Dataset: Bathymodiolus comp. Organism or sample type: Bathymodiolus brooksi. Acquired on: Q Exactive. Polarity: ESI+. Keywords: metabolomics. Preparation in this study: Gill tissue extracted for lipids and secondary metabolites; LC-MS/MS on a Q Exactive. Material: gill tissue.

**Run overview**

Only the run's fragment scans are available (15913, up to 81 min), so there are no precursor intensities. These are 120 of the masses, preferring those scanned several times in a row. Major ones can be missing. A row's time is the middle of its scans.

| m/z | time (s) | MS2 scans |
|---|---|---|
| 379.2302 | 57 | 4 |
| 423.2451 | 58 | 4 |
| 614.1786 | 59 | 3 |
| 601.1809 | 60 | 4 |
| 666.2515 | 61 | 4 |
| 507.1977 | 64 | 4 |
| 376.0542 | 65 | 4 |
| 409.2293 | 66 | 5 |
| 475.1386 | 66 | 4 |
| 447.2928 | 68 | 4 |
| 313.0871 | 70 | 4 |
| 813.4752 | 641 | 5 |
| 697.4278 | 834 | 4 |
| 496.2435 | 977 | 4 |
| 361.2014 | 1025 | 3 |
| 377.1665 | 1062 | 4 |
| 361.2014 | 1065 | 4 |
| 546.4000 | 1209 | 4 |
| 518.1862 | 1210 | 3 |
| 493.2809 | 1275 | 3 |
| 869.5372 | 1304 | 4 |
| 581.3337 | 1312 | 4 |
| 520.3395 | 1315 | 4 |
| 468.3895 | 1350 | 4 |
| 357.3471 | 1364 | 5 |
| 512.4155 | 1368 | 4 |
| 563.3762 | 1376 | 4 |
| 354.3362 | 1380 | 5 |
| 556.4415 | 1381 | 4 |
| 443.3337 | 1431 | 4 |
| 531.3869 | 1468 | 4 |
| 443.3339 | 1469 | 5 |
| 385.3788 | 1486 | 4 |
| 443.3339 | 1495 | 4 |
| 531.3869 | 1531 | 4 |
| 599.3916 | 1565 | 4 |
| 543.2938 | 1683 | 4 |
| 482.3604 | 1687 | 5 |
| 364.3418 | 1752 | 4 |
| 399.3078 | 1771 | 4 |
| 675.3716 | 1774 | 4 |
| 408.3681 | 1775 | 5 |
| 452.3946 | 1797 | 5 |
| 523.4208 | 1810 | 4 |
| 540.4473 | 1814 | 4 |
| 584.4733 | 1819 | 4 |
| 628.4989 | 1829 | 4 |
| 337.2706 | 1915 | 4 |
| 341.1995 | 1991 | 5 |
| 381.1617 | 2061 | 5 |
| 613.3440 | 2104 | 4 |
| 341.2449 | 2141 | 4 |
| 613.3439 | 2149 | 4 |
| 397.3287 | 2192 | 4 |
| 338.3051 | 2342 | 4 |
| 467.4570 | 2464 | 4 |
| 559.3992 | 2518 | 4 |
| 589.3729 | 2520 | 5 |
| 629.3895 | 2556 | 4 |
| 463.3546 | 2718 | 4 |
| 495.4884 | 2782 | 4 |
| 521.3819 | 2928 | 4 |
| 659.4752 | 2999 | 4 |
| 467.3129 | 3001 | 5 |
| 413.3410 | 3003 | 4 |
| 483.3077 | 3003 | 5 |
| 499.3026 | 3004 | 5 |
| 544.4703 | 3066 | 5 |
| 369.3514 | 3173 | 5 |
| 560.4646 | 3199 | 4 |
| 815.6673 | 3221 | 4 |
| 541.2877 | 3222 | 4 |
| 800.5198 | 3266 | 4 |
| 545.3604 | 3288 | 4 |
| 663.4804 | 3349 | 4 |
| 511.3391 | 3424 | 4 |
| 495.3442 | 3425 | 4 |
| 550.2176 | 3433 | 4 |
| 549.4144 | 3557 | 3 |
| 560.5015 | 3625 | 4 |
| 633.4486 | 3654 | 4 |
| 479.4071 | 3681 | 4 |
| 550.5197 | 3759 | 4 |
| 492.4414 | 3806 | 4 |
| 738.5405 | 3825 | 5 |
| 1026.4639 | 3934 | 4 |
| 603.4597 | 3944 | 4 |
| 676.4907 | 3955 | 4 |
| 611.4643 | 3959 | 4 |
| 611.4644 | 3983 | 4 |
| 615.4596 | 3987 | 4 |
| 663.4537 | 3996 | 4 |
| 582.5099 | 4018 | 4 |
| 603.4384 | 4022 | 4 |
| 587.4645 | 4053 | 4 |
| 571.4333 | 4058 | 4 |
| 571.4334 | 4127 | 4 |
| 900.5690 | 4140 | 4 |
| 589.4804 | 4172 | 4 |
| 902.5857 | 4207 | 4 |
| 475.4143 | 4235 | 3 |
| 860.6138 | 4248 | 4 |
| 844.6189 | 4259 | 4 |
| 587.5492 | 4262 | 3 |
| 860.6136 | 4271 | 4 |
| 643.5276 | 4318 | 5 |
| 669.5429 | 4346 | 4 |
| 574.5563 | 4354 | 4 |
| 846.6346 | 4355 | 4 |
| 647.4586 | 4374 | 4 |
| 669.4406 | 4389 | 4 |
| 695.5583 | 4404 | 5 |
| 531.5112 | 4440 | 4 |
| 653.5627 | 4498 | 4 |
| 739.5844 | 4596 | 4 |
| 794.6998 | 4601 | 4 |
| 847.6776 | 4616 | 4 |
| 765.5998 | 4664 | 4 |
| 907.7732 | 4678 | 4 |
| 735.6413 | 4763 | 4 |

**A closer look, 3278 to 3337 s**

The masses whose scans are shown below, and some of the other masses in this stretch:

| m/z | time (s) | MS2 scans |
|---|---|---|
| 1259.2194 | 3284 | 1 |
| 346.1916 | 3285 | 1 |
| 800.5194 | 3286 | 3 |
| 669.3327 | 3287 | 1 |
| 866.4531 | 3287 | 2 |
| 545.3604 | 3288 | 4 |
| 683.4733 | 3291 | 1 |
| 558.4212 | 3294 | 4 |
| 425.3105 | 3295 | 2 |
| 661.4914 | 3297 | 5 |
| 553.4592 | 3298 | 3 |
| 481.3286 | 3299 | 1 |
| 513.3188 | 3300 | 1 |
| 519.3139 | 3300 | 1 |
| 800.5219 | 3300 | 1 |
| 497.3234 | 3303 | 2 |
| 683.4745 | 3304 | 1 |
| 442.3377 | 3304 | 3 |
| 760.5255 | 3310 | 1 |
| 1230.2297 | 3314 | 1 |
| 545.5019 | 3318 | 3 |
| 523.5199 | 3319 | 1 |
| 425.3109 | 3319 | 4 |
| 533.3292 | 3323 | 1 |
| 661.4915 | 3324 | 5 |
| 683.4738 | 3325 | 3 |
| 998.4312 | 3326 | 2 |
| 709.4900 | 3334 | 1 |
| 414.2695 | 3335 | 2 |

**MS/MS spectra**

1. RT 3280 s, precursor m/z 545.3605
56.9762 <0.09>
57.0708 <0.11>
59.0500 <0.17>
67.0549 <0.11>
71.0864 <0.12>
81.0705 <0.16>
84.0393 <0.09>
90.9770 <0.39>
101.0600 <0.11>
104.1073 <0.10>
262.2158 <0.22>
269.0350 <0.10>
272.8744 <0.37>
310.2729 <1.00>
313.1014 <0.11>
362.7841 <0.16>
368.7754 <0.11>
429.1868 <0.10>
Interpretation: Low-mass fragments fit 104.1073 C5H14NO+, 101.0600 C5H9O2+, 81.0705 C6H9+. No formula scored well. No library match.

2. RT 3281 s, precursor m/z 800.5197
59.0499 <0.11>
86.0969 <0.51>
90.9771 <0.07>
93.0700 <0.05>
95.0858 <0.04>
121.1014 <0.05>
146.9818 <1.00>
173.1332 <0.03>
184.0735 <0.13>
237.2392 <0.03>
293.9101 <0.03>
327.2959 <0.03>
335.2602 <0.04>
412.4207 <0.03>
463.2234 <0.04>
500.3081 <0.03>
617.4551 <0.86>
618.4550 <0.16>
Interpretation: Likely formula C44H76NO8P ([M+Na]+, ion C44H76NNaO8P+). Estimated probability 0.90. Likely class: Glycerophospholipids.
Fragment ions: 59.0499 C3H7O+; 86.0969 C5H12N+; 93.0700 C7H9+; 121.1014 C9H13+; 146.9818 C2H5NaO4P+; 335.2602 C21H35O3+; 463.2234 C23H37NaO6P+

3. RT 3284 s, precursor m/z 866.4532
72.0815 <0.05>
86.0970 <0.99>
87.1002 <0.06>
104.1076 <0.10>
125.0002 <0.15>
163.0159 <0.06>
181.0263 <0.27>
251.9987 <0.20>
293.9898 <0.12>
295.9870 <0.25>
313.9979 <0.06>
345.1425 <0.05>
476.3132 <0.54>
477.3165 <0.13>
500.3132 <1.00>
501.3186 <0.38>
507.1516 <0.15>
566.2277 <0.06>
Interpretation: Low-mass fragments fit 104.1076 C5H14NO+, 86.0970 C5H12N+, 72.0815 C4H10N+. No formula scored well. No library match.

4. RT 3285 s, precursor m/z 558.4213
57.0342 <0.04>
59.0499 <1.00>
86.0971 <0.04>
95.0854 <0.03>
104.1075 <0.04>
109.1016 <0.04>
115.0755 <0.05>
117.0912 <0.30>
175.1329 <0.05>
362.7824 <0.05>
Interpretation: [M+NH4]+ of C27H56O10; best candidate, uncertain: PPG (9), CC(O)COC(C)COC(C)COC(C)COC(C)COC(C)COC(C)COC(C)COC(C)CO. Estimated probability 0.58. Likely class: Organooxygen compounds.
Fragment ions: 57.0342 C3H5O+; 59.0499 C3H7O+; 115.0755 C6H11O2+; 117.0912 C6H13O2+; 175.1329 C9H19O3+
Candidates for C27H56O10 [M+NH4]+, with the chance of each: PPG (9), CC(O)COC(C)COC(C)COC(C)COC(C)COC(C)COC(C)COC(C)COC(C)CO 0.58; other 0.42

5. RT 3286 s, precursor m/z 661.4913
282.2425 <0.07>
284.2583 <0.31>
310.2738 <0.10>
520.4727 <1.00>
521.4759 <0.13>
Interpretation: Likely formula C35H69N2O7P ([M+H]+, ion C35H70N2O7P+). Estimated probability 0.84.
Fragment ions: 284.2583 C17H34NO2+; 520.4727 C33H62NO3+

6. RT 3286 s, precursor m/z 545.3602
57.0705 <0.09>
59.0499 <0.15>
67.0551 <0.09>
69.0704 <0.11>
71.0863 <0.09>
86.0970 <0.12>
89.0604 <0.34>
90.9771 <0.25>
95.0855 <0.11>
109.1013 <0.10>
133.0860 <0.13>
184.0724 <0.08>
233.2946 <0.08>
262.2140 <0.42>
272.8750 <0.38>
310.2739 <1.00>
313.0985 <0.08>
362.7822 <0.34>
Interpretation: Ion formula probably C28H53N2O6S+. This spectrum alone may not be enough to confirm it.

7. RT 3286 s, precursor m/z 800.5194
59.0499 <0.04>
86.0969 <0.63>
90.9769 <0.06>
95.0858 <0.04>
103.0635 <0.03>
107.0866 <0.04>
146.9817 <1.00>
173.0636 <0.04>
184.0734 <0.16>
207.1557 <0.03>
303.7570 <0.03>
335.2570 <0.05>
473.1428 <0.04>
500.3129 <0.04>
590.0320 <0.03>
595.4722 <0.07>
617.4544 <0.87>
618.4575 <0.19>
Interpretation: Likely formula C44H76NO8P ([M+Na]+, ion C44H76NNaO8P+). Estimated probability 0.91. Likely class: Glycerophospholipids.
Fragment ions: 59.0499 C3H7O+; 86.0969 C5H12N+; 95.0858 C7H11+; 107.0866 C8H11+; 146.9817 C2H5NaO4P+; 335.2570 C19H36NaO3+; 500.3129 C24H48NNaO6P+

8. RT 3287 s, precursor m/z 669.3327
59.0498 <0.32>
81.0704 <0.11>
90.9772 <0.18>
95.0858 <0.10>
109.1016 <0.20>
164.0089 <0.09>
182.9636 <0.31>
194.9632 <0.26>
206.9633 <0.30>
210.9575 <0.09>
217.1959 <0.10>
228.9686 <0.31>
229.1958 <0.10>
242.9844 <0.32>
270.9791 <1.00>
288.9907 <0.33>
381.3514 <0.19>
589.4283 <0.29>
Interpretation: Low-mass fragments fit 109.1016 C8H13+, 95.0858 C7H11+, 81.0704 C6H9+. No formula scored well. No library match.

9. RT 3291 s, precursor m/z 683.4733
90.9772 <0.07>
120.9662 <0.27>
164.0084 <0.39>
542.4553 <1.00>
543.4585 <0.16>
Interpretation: Likely formula C35H69N2O7P ([M+Na]+, ion C35H69N2NaO7P+). Estimated probability 0.99. Likely class: Organic phosphoric acids and derivatives.
Fragment ions: 164.0084 C2H8NNaO4P+; 542.4553 C33H61NNaO3+

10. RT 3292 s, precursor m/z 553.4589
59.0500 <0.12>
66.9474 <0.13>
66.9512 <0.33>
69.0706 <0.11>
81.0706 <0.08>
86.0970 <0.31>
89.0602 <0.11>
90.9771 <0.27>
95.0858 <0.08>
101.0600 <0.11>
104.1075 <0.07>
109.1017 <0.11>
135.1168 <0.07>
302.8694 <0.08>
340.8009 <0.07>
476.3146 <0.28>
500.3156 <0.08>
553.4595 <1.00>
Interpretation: Low-mass fragments fit 109.1017 C8H13+, 104.1075 C5H14NO+, 101.0600 C5H9O2+, 95.0858 C7H11+, 89.0602 C4H9O2+, 86.0970 C5H12N+, 69.0706 C5H9+. Often a marker: 104.1075 (choline), 89.0602 (polyethylene glycol unit); isomers are possible. No formula scored well. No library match.

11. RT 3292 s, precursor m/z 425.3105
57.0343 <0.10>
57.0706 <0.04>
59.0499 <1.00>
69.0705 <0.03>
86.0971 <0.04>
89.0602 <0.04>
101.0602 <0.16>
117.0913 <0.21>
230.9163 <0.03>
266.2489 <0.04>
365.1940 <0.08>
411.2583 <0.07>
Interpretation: PPG (7), CC(O)COC(C)COC(C)COC(C)COC(C)COC(C)COC(C)CO or a close isomer (C21H44O8, [M+H]+). Estimated probability 0.92. Likely class: Organooxygen compounds.
Fragment ions: 57.0343 C3H5O+; 59.0499 C3H7O+; 89.0602 C4H9O2+; 101.0602 C5H9O2+; 117.0913 C6H13O2+
Candidates for C21H44O8 [M+H]+, with the chance of each: PPG (7), CC(O)COC(C)COC(C)COC(C)COC(C)COC(C)COC(C)CO 0.48; other 0.52

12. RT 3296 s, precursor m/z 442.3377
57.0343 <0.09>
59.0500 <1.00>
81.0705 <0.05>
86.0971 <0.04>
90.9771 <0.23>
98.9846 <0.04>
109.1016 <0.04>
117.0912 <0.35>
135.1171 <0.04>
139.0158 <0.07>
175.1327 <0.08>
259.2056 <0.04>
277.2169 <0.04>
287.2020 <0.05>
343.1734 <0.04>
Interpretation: PPG (7), CC(O)COC(C)COC(C)COC(C)COC(C)COC(C)COC(C)CO or a close isomer (C21H44O8, [M+NH4]+). Estimated probability 0.91. Likely class: Organooxygen compounds.
Fragment ions: 57.0343 C3H5O+; 59.0500 C3H7O+; 81.0705 C6H9+; 117.0912 C6H13O2+; 175.1327 C9H19O3+
Candidates for C21H44O8 [M+NH4]+, with the chance of each: PPG (7), CC(O)COC(C)COC(C)COC(C)COC(C)COC(C)COC(C)CO 0.33; CC(O)COCC(C)OCC(C)OCC(C)OCC(C)OCC(C)OCC(C)O 0.06; other 0.61

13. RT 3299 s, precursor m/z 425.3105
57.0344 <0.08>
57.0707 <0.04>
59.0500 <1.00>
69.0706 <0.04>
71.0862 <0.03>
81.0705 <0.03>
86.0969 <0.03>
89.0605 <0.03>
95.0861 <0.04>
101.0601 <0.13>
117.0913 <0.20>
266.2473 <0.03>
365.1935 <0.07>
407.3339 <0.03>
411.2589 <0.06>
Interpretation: PPG (7), CC(O)COC(C)COC(C)COC(C)COC(C)COC(C)COC(C)CO or a close isomer (C21H44O8, [M+H]+). Estimated probability 0.92. Likely class: Organooxygen compounds.
Fragment ions: 57.0344 C3H5O+; 59.0500 C3H7O+; 69.0706 C5H9+; 101.0601 C5H9O2+; 117.0913 C6H13O2+
Candidates for C21H44O8 [M+H]+, with the chance of each: PPG (7), CC(O)COC(C)COC(C)COC(C)COC(C)COC(C)COC(C)CO 0.48; other 0.52

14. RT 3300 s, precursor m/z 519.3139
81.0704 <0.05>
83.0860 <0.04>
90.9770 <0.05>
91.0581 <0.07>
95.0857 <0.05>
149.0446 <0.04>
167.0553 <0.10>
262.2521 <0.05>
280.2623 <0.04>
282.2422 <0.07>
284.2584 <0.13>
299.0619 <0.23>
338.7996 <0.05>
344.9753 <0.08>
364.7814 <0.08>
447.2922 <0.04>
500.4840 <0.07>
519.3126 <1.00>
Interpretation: Reads as siloxane background ion. This scan alone may not settle the call. Estimated probability 0.93.

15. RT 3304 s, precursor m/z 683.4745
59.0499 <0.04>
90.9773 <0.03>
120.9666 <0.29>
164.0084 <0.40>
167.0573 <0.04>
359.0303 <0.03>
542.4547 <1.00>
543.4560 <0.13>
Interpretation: Likely formula C35H69N2O7P ([M+Na]+, ion C35H69N2NaO7P+). Estimated probability 0.98. Likely class: Organic phosphoric acids and derivatives.
Fragment ions: 59.0499 C3H7O+; 164.0084 C2H8NNaO4P+; 542.4547 C33H61NNaO3+

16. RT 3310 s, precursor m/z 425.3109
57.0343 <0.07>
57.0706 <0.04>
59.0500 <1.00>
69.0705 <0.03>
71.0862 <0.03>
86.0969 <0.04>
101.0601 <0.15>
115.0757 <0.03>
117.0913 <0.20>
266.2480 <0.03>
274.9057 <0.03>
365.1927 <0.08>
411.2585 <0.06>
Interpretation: PPG (7), CC(O)COC(C)COC(C)COC(C)COC(C)COC(C)COC(C)CO or a close isomer (C21H44O8, [M+H]+). Estimated probability 0.92. Likely class: Organooxygen compounds.
Fragment ions: 57.0343 C3H5O+; 59.0500 C3H7O+; 101.0601 C5H9O2+; 117.0913 C6H13O2+
Candidates for C21H44O8 [M+H]+, with the chance of each: PPG (7), CC(O)COC(C)COC(C)COC(C)COC(C)COC(C)COC(C)CO 0.48; other 0.52

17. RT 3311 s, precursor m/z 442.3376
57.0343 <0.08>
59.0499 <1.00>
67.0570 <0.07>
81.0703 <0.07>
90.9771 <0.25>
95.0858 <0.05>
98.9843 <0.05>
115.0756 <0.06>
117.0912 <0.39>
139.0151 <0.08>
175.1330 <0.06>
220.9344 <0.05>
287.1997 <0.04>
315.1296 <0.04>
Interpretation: PPG (7), CC(O)COC(C)COC(C)COC(C)COC(C)COC(C)COC(C)CO or a close isomer (C21H44O8, [M+NH4]+). Estimated probability 0.91. Likely class: Organooxygen compounds.
Fragment ions: 57.0343 C3H5O+; 59.0499 C3H7O+; 81.0703 C6H9+; 95.0858 C7H11+; 115.0756 C6H11O2+; 117.0912 C6H13O2+; 175.1330 C9H19O3+
Candidates for C21H44O8 [M+NH4]+, with the chance of each: PPG (7), CC(O)COC(C)COC(C)COC(C)COC(C)COC(C)COC(C)CO 0.33; CC(O)COCC(C)OCC(C)OCC(C)OCC(C)OCC(C)OCC(C)O 0.06; other 0.61

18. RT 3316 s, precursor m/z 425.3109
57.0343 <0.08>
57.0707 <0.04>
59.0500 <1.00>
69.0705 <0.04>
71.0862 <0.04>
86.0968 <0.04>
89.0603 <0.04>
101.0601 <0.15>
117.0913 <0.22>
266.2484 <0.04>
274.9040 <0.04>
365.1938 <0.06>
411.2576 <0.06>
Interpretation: PPG (7), CC(O)COC(C)COC(C)COC(C)COC(C)COC(C)COC(C)CO or a close isomer (C21H44O8, [M+H]+). Estimated probability 0.92. Likely class: Organooxygen compounds.
Fragment ions: 57.0343 C3H5O+; 57.0707 C4H9+; 59.0500 C3H7O+; 89.0603 C4H9O2+; 101.0601 C5H9O2+; 117.0913 C6H13O2+
Candidates for C21H44O8 [M+H]+, with the chance of each: PPG (7), CC(O)COC(C)COC(C)COC(C)COC(C)COC(C)COC(C)CO 0.48; other 0.52

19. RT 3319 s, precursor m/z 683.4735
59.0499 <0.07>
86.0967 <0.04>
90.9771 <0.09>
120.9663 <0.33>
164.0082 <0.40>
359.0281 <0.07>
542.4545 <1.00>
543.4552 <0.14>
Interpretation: Likely formula C35H69N2O7P ([M+Na]+, ion C35H69N2NaO7P+). Estimated probability 0.97. Likely class: Organic phosphoric acids and derivatives.
Fragment ions: 59.0499 C3H7O+; 164.0082 C2H8NNaO4P+; 542.4545 C33H61NNaO3+

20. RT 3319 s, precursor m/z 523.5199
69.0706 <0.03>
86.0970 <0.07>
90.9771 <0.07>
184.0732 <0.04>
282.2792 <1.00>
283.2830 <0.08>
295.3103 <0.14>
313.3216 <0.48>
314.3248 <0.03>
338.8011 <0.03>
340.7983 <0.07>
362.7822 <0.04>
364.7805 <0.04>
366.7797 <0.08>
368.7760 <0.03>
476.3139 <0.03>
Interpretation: Likely formula C33H66N2O2 ([M+H]+, ion C33H67N2O2+). Estimated probability 0.81. Likely class: Fatty Acyls.
Fragment ions: 86.0970 C5H12N+; 282.2792 C18H36NO+; 313.3216 C19H41N2O+

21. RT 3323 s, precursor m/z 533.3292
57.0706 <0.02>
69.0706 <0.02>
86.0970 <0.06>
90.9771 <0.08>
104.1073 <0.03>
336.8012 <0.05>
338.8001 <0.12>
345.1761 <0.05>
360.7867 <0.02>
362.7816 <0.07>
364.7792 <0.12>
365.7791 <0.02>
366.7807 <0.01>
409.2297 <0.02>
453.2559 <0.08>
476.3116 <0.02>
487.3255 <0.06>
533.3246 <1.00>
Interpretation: Precursor loses CH2O2 to 487.3255. Low-mass fragments fit 104.1073 C5H14NO+, 86.0970 C5H12N+, 69.0706 C5H9+. Often a marker: 104.1073 (choline), 86.0970 (leucine or isoleucine immonium); isomers are possible. No formula scored well. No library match.

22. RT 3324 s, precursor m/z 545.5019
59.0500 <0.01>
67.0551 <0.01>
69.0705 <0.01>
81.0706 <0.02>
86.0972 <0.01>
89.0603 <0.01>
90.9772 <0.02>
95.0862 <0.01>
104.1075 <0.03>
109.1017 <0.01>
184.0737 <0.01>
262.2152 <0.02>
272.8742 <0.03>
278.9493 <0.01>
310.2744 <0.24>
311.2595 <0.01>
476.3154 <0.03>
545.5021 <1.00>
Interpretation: Appears at about the same time as scan 20, and together they fit one molecule, C33H66N2O2, as [M+H]+ there and [M+Na]+ here. The ion is then C33H66N2NaO2+.
Fragment ions: 69.0705 C5H9+; 81.0706 C6H9+; 86.0972 C5H12N+; 95.0862 C7H11+; 104.1075 C5H14NO+; 109.1017 C8H13+; 262.2152 C15H29NNaO+; 310.2744 C19H36NO2+; 545.5021 precursor

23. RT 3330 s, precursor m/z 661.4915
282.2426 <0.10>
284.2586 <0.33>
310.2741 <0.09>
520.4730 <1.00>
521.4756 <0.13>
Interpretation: Likely formula C35H69N2O7P ([M+H]+, ion C35H70N2O7P+). Estimated probability 0.84.
Fragment ions: 284.2586 C17H34NO2+; 310.2741 C19H36NO2+; 520.4730 C33H62NO3+

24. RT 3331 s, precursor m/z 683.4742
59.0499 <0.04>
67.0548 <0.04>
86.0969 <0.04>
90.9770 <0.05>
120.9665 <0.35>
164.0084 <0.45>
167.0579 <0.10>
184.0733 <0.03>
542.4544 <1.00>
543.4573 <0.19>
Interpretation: The ion is C35H69N2NaO7P+.

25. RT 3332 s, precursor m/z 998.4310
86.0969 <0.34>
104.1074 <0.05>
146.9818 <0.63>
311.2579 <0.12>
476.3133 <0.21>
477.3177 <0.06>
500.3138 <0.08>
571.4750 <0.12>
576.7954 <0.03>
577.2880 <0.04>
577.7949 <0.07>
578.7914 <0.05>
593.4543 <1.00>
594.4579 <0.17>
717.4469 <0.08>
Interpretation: Low-mass fragments fit 104.1074 C5H14NO+, 86.0969 C5H12N+. Often a marker: 86.0969 (leucine or isoleucine immonium); isomers are possible. No formula scored well. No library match.

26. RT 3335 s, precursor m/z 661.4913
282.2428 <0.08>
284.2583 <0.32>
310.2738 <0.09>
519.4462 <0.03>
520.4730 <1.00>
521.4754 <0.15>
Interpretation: Likely formula C35H69N2O7P ([M+H]+, ion C35H70N2O7P+). Estimated probability 0.84.
Fragment ions: 282.2428 C17H32NO2+; 284.2583 C17H34NO2+; 520.4730 C33H62NO3+

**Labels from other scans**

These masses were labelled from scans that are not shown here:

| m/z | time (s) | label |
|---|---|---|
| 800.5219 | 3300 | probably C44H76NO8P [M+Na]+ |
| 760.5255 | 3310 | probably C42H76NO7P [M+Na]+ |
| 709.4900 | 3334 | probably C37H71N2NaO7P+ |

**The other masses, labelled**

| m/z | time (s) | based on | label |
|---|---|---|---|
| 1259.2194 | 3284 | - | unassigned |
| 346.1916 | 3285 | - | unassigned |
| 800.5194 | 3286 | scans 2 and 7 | probably C44H76NO8P [M+Na]+ |
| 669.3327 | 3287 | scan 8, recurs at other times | unassigned (perhaps background, or a peak's tail) |
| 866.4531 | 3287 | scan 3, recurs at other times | unassigned (perhaps background, or a peak's tail) |
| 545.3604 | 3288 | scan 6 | tentatively C28H53N2O6S+ |
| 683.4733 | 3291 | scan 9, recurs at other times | probably C35H69N2O7P [M+Na]+ (perhaps background, or a peak's tail) |
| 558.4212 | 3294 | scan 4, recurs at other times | tentatively PPG (9), C27H56O10 [M+NH4]+, usually a lab contaminant (perhaps background, or a peak's tail) |
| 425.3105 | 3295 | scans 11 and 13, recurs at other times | PPG (7) or an isomer, C21H44O8 [M+H]+, usually a lab contaminant (perhaps background, or a peak's tail) |
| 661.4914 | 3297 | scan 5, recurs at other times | probably C35H69N2O7P [M+H]+ (perhaps background, or a peak's tail) |
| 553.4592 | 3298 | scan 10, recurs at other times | unassigned (perhaps background, or a peak's tail) |
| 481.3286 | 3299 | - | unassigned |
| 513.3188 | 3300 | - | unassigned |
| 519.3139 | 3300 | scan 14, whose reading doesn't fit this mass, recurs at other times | unassigned (perhaps background, or a peak's tail) |
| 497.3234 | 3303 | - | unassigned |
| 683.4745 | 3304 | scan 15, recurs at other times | probably C35H69N2O7P [M+Na]+ (perhaps background, or a peak's tail) |
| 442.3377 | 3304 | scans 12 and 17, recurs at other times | PPG (7) or an isomer, C21H44O8 [M+NH4]+, usually a lab contaminant (perhaps background, or a peak's tail) |
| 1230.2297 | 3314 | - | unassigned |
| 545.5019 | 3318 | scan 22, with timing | probably [M+Na]+ of the molecule that gives 523.5199 (C33H66N2O2) |
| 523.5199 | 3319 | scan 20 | probably C33H66N2O2 [M+H]+ |
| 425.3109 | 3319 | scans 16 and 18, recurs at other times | PPG (7) or an isomer, C21H44O8 [M+H]+, usually a lab contaminant (perhaps background, or a peak's tail) |
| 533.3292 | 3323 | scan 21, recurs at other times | unassigned (perhaps background, or a peak's tail) |
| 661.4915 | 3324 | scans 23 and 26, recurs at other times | probably C35H69N2O7P [M+H]+ (perhaps background, or a peak's tail) |
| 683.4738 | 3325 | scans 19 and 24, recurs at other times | probably C35H69N2O7P [M+Na]+ (perhaps background, or a peak's tail) |
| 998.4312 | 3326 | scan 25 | unassigned |
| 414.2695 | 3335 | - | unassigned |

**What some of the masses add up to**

- At 3319 s, 2 masses probably come from one molecule, C33H66N2O2: 523.5199 [M+H]+ and 545.5019 [M+Na]+.